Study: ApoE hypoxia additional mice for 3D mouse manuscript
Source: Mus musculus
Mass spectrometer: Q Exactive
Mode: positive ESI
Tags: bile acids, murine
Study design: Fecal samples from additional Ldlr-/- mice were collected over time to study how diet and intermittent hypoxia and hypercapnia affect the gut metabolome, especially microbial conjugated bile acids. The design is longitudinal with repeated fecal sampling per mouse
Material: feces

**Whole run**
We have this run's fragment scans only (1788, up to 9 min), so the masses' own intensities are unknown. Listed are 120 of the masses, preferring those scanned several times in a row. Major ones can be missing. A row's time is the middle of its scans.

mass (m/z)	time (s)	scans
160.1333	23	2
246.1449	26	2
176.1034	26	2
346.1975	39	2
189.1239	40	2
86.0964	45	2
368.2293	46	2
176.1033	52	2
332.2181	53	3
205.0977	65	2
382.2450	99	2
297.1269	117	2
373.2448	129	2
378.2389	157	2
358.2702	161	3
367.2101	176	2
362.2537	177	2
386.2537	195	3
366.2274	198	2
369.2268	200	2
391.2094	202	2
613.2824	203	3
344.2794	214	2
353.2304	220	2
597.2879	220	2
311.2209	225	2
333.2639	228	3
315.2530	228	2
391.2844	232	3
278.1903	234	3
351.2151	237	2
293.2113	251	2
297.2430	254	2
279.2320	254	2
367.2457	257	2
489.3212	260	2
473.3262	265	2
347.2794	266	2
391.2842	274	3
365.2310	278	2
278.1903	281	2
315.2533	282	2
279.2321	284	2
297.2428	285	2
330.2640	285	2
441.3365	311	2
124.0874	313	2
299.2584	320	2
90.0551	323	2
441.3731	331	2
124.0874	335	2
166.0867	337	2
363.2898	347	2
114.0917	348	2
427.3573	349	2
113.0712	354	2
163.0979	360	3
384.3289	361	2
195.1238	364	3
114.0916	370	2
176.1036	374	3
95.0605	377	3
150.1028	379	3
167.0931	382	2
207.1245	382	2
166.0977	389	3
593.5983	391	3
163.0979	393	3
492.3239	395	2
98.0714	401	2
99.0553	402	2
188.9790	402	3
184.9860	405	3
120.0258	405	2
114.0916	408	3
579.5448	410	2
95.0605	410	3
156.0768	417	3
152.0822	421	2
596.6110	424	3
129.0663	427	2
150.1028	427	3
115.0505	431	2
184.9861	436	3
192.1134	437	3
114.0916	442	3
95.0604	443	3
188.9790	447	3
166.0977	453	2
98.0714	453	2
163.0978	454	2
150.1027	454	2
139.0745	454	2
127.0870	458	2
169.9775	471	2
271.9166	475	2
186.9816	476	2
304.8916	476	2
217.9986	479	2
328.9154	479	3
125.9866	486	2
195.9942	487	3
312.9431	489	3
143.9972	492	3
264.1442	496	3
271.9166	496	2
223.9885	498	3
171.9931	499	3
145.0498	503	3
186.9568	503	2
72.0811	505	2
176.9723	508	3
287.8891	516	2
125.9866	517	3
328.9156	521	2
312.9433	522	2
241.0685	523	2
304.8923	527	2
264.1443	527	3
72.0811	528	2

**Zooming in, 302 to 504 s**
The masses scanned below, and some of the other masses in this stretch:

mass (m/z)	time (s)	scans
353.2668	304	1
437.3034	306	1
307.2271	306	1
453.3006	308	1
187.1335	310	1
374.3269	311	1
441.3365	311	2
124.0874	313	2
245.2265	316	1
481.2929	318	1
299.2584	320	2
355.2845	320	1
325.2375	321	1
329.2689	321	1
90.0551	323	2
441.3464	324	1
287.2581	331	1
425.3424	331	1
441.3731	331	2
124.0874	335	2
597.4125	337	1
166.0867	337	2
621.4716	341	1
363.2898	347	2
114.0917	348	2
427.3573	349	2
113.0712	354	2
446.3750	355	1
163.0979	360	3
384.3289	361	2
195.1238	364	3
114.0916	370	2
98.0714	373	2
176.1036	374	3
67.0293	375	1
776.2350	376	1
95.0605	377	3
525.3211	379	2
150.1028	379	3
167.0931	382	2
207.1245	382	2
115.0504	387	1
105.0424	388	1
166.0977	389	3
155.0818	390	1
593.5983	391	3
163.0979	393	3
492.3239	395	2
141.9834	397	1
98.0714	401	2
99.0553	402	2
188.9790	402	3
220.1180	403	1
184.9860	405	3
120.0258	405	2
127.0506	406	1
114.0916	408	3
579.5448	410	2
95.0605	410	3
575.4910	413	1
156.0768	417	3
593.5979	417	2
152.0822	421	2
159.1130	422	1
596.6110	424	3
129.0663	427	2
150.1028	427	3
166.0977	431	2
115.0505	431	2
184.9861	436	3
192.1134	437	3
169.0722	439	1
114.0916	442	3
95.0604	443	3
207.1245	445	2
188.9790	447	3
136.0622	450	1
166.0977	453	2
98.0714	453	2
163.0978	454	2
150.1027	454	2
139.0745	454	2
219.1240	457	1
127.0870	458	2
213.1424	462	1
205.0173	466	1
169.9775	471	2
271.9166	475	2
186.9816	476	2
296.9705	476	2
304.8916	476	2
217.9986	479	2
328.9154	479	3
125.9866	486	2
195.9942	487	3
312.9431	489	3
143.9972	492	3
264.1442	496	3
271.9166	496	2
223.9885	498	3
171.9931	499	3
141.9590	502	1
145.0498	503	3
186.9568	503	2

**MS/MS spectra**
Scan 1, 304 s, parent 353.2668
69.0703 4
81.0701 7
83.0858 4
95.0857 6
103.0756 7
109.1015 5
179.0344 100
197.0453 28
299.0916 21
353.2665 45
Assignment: Ion formula C19H38NaO4+; adduct and structure open. This ion alone may not settle the call.

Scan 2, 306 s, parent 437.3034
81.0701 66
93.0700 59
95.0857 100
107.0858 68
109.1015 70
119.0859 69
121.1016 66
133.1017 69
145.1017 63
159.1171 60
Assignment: By mass alone: 159.1171 C12H15+, 145.1017 C11H13+, 133.1017 C10H13+, 121.1016 C9H13+, 119.0859 C9H11+, 109.1015 C8H13+, 107.0858 C8H11+, 95.0857 C7H11+, 93.0700 C7H9+, 81.0701 C6H9+. Tentative formulas, best first: C22H46O6P+ 0.31; C27H42NaO3+ 0.10. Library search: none.

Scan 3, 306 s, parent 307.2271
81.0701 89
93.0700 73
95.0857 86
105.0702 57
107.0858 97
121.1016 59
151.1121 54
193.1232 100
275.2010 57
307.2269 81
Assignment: Tentatively the lipid MG 16:3 (C19H32O4, [M+H-H2O]+). (p = 0.55).
Assigned peaks:
- 81.0701 C6H9+
- 93.0700 C7H9+
- 95.0857 C7H11+
- 105.0702 C8H9+
- 107.0858 C8H11+
- 121.1016 C9H13+
- 151.1121 C10H15O+
- 193.1232 C12H17O2+
- 275.2010 C18H27O2+ (CH4O lost)
- 307.2269 C19H31O3+ precursor

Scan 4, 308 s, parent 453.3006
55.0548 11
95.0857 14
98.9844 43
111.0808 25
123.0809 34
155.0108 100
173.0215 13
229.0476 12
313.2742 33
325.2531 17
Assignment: Tentative composition C29H41O4+. A better scan would help confirm this.

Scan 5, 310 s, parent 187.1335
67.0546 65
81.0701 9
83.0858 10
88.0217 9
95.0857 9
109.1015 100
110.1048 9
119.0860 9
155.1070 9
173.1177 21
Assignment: Ion C10H19O3+, likely [M+H]+ of C10H18O3; structure open. (p = 0.78).
Assigned peaks:
- 67.0546 C5H7+
- 81.0701 C6H9+
- 83.0858 C6H11+
- 95.0857 C7H11+ (C3H8O3 lost)
- 109.1015 C8H13+ (C2H6O3 lost)
- 119.0860 C9H11+
- 155.1070 C9H15O2+ (CH4O lost)
- 173.1177 C9H17O3+ (CH2 lost)
Ranked candidates for C10H18O3 [M+H]+:
- Methyl 9-oxononanoate, COC(=O)CCCCCCCC=O (0.23)
- other (0.77)

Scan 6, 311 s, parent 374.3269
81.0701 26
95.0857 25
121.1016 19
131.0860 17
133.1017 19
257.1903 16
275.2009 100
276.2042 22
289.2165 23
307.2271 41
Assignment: By mass alone: 133.1017 C10H13+, 131.0860 C10H11+, 121.1016 C9H13+, 95.0857 C7H11+, 81.0701 C6H9+. No formula scored well. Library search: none.

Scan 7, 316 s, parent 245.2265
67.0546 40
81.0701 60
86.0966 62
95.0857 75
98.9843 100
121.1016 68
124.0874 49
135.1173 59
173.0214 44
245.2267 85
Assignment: By mass alone: 135.1173 C10H15+, 121.1016 C9H13+, 95.0857 C7H11+, 81.0701 C6H9+, 67.0546 C5H7+. No formula scored well. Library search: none.

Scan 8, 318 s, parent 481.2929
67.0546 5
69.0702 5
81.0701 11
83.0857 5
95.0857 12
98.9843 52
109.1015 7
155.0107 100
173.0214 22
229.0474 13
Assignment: Tentatively the lipid LPG O-17:2 (C23H45O8P, [M+H]+). (p = 0.57).
Assigned peaks:
- 67.0546 C5H7+
- 69.0702 C5H9+
- 81.0701 C6H9+
- 83.0857 C6H11+
- 95.0857 C7H11+
- 98.9843 H4O4P+
- 109.1015 C8H13+
- 155.0107 C3H8O5P+
- 173.0214 C3H10O6P+
- 229.0474 C6H14O7P+

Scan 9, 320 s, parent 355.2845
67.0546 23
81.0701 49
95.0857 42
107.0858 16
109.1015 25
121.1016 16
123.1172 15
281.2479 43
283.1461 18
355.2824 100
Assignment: By mass alone: 123.1172 C9H15+, 121.1016 C9H13+, 109.1015 C8H13+, 107.0858 C8H11+, 95.0857 C7H11+, 81.0701 C6H9+, 67.0546 C5H7+. No formula scored well. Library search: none.

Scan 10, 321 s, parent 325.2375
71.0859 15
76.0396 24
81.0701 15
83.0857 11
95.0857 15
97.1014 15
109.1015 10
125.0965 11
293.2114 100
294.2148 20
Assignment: Tentatively the lipid FA 18:3;O2 methyl ester (C19H32O4, [M+H]+). (p = 0.64).
Assigned peaks:
- 71.0859 C5H11+
- 81.0701 C6H9+
- 83.0857 C6H11+
- 95.0857 C7H11+
- 97.1014 C7H13+
- 109.1015 C8H13+
- 125.0965 C8H13O+
- 293.2114 C18H29O3+ (CH4O lost)

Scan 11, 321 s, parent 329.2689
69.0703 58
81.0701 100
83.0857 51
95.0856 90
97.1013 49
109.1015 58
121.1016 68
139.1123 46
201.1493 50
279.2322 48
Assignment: Ion C19H37O4+, likely [M+H]+ of C19H36O4; structure open. (p = 0.84).
Assigned peaks:
- 69.0703 C5H9+
- 81.0701 C6H9+
- 83.0857 C6H11+
- 95.0856 C7H11+
- 97.1013 C7H13+
- 109.1015 C8H13+
- 121.1016 C9H13+
- 139.1123 C9H15O+
- 201.1493 C11H21O3+
- 279.2322 C18H31O2+

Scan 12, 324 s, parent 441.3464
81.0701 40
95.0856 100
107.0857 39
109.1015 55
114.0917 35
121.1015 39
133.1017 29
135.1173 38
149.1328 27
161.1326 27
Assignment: Tentative composition C28H45N2O2+. A better scan would help confirm this. (p = 0.73).
Assigned peaks:
- 81.0701 C6H9+
- 95.0856 C7H11+
- 107.0857 C8H11+
- 109.1015 C8H13+
- 114.0917 C6H12NO+
- 121.1015 C9H13+
- 133.1017 C10H13+
- 135.1173 C10H15+
- 149.1328 C11H17+
- 161.1326 C12H17+

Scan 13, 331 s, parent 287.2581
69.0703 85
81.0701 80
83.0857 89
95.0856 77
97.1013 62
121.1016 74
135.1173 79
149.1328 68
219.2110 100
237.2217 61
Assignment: By mass alone: 97.1013 C7H13+, 83.0857 C6H11+, 81.0701 C6H9+, 69.0703 C5H9+. No formula scored well. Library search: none.

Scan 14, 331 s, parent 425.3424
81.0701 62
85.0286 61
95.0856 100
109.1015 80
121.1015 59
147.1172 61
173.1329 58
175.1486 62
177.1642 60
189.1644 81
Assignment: By mass alone: 173.1329 C13H17+, 147.1172 C11H15+, 121.1015 C9H13+, 109.1015 C8H13+, 95.0856 C7H11+, 85.0286 C4H5O2+, 81.0701 C6H9+. No formula scored well. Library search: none.

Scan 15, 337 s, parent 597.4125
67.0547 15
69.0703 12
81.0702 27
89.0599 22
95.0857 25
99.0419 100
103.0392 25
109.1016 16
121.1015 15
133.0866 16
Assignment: By mass alone: 133.0866 C6H13O3+, 121.1015 C9H13+, 109.1016 C8H13+, 103.0392 C4H7O3+, 95.0857 C7H11+, 89.0599 C4H9O2+, 81.0702 C6H9+, 69.0703 C5H9+, 67.0547 C5H7+. No formula scored well. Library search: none.

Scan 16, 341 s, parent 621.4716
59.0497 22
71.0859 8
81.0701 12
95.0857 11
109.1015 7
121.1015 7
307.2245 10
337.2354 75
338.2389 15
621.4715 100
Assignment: Tentative composition C35H66NaO7+.
Assigned peaks:
- 59.0497 C3H7O+
- 71.0859 C5H11+
- 81.0701 C6H9+
- 95.0857 C7H11+
- 109.1015 C8H13+
- 121.1015 C9H13+
- 307.2245 C17H32NaO3+
- 337.2354 C18H34NaO4+
- 621.4715 C35H66NaO7+ precursor

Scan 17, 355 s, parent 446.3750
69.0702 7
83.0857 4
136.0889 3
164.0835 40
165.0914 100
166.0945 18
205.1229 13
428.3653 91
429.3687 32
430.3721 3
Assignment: Mass differences fit H2O to 428.3653. Tentative formulas, best first: C27H48N3O2+ 0.89. Top candidate: [M+H]+ of C27H47N3O2. If C27H48N3O2+: fragment formulas: 428.3653 C27H46N3O+, 205.1229 C13H17O2+, 165.0914 C10H13O2+, 83.0857 C6H11+, 69.0702 C5H9+. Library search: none.

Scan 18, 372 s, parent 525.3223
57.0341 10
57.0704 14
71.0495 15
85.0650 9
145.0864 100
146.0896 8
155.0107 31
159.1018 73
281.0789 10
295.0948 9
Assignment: By mass alone: 159.1018 C8H15O3+, 145.0864 C7H13O3+, 85.0650 C5H9O+, 71.0495 C4H7O+, 57.0704 C4H9+, 57.0341 C3H5O+. No formula scored well. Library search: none.

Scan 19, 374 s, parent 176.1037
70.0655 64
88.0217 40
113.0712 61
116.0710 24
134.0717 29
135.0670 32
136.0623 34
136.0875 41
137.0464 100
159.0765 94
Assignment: Ion formula C6H14N3O3+; adduct and structure open.

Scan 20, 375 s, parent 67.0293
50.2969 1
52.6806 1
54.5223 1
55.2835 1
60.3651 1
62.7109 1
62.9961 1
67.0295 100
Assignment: Tentative composition C3H3N2+. Possibly formed in the source.

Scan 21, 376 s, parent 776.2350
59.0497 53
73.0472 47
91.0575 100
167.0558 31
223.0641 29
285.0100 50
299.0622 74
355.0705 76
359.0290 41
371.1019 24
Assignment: Likely siloxane background ion. (p = 0.95)

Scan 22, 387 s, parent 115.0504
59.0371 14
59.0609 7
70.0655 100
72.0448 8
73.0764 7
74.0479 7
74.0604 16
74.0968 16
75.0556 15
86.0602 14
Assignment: Tentative composition C4H7N2O2+. This spectrum alone may not be enough to confirm it.

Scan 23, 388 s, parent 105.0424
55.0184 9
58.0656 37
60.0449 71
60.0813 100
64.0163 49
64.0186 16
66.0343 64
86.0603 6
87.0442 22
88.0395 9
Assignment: Ion formula C4H6N2Na+; adduct and structure open. This ion alone may not settle the call.

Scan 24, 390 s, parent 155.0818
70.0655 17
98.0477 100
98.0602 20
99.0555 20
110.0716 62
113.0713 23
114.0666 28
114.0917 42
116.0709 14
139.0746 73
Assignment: Tentative composition C7H11N2O2+. (p = 0.78).
Assigned peaks:
- 70.0655 C4H8N+ (C3H3NO2 lost)
- 98.0602 C5H8NO+ (C2H3NO lost)
- 99.0555 C4H7N2O+ (C3H4O lost)
- 113.0713 C5H9N2O+ (C2H2O lost)
- 116.0709 C5H10NO2+ (C2HN lost)

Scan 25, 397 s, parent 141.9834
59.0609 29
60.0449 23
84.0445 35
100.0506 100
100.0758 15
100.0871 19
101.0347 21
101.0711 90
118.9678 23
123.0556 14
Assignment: No formula scored well. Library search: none.

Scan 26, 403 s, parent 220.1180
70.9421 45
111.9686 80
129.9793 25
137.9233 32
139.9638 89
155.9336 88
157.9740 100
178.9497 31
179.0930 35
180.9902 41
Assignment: No formula scored well. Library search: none.

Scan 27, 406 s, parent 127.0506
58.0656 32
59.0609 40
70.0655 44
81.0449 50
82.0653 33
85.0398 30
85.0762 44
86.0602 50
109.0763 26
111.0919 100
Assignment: Ion C5H7N2O2+, likely [M+H]+ of C5H6N2O2; structure open.

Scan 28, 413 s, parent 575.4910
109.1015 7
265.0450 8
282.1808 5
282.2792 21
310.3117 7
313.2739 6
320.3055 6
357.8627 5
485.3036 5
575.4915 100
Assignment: Tentative composition C34H68KN2O2+. This ion alone may not settle the call.

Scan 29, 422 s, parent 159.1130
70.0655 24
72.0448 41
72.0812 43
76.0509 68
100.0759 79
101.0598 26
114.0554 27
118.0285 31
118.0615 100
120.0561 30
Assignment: Tentative composition C7H15N2O2+. (p = 0.66).
Assigned peaks:
- 70.0655 C4H8N+ (C3H7NO2 lost)
- 72.0448 C3H6NO+ (C4H9NO lost)
- 72.0812 C4H10N+ (C3H5NO2 lost)
- 100.0759 C5H10NO+ (C2H5NO lost)
- 101.0598 C5H9O2+ (C2H6N2 lost)
- 114.0554 C5H8NO2+ (C2H7N lost)

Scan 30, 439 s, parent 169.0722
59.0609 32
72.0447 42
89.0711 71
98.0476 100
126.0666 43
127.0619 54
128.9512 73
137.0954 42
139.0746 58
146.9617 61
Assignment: Ion C6H9N4O2+, likely [M+H]+ of C6H8N4O2; structure open.

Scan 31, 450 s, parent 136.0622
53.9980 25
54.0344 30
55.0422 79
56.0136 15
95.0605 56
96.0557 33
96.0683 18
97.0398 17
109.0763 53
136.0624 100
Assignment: Tentative composition C5H6N5+.

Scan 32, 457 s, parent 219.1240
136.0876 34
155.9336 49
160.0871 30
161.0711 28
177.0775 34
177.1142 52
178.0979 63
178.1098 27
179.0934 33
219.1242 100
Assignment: Tentative composition C11H15N4O+. This spectrum alone may not be enough to confirm it. (p = 0.81).
Assigned peaks:
- 136.0876 C7H10N3+ (C4H5NO lost)
- 160.0871 C9H10N3+ (C2H5NO lost)
- 161.0711 C9H9N2O+ (C2H6N2 lost)
- 177.0775 C8H9N4O+ (C3H6 lost)
- 178.0979 C9H12N3O+ (C2H3N lost)
- 178.1098 C10H14N2O+•
- 179.0934 C8H11N4O+ (C3H4 lost)
- 219.1242 C11H15N4O+ precursor

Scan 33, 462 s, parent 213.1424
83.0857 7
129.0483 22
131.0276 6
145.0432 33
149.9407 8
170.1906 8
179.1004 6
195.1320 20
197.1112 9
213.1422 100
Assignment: Mass differences fit H2O to 195.1320. By mass alone: 83.0857 C6H11+. No formula scored well. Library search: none.

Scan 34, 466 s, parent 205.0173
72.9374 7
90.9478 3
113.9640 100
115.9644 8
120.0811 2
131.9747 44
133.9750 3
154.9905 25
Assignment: Likely inorganic or metal-containing ion. (p = 0.80)

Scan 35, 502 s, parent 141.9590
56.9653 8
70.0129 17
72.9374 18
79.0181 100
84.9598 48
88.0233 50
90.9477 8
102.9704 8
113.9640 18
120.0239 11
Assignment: Mass differences fit CO to 113.9640. No formula scored well. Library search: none.

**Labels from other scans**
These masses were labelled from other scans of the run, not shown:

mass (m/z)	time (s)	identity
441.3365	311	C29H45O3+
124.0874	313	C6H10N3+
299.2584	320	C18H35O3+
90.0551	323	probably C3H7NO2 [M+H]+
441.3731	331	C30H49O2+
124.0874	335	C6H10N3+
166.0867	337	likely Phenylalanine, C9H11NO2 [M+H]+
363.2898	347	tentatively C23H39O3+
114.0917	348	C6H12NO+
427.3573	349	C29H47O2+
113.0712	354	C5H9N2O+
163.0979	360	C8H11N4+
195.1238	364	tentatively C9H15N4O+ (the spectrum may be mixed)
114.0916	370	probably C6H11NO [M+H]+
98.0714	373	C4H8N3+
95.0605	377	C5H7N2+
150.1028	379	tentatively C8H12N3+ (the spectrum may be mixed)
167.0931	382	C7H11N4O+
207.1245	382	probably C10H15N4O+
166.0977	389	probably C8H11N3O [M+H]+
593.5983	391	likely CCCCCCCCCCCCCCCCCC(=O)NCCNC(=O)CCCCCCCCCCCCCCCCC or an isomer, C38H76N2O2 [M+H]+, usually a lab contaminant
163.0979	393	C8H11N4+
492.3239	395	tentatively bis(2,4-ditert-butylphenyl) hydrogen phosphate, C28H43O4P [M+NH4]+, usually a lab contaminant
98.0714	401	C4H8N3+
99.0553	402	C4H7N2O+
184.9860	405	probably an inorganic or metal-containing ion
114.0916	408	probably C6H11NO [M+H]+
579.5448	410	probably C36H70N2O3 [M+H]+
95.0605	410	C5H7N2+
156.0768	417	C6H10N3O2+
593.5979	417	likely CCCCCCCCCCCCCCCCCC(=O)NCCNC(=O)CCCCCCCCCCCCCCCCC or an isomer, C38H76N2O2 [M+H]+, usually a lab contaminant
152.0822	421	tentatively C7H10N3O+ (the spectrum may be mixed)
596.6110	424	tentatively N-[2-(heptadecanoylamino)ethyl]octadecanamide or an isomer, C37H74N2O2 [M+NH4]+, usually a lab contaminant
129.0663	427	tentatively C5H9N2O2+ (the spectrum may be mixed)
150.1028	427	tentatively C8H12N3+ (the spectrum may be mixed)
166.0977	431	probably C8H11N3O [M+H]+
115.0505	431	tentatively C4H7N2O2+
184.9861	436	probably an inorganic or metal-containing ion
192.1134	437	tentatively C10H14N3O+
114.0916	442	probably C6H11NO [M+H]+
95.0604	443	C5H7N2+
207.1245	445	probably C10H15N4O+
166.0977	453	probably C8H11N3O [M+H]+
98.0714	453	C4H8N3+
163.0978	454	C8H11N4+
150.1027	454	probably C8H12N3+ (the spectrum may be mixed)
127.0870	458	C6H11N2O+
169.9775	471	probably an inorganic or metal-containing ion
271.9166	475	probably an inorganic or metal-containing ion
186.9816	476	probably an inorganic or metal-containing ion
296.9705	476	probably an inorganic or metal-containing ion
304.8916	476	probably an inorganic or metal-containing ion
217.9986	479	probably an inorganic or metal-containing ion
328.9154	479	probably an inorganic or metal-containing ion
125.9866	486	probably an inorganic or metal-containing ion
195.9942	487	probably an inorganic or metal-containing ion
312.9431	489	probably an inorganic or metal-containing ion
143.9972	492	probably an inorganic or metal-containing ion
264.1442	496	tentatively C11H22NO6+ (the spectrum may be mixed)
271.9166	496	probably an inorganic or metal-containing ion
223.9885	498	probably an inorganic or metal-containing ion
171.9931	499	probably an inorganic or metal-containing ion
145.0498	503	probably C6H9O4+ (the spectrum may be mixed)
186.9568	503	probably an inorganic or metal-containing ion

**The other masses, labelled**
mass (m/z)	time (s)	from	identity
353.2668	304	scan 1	probably C19H38NaO4+
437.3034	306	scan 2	unknown
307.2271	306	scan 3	tentatively MG 16:3, C19H32O4 [M+H-H2O]+
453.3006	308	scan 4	tentatively C29H41O4+
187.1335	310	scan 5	probably C10H18O3 [M+H]+
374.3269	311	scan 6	unknown
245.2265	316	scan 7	unknown
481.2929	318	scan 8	tentatively LPG O-17:2, C23H45O8P [M+H]+
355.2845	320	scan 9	unknown
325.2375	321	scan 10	tentatively FA 18:3;O2 methyl ester, C19H32O4 [M+H]+
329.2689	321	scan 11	probably C19H36O4 [M+H]+
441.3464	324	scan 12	tentatively C28H45N2O2+
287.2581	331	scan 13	unknown
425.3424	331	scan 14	unknown
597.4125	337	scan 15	unknown
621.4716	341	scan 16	tentatively C35H66NaO7+
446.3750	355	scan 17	unknown
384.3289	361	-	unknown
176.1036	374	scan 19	probably C6H14N3O3+
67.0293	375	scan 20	tentatively C3H3N2+
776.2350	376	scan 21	probably a siloxane background ion
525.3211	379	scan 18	unknown
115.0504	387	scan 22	tentatively C4H7N2O2+
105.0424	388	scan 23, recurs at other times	probably C4H6N2Na+ (perhaps background, or a peak's tail)
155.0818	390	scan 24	tentatively C7H11N2O2+
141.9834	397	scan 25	unknown
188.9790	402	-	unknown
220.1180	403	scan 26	unknown
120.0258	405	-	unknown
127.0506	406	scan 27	probably C5H6N2O2 [M+H]+
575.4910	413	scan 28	tentatively C34H68KN2O2+
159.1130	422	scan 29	tentatively C7H15N2O2+
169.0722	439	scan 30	probably C6H8N4O2 [M+H]+
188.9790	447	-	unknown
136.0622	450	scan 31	tentatively C5H6N5+
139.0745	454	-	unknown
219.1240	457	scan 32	tentatively C11H15N4O+
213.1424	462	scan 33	unknown
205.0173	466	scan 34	probably an inorganic or metal-containing ion
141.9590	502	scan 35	unknown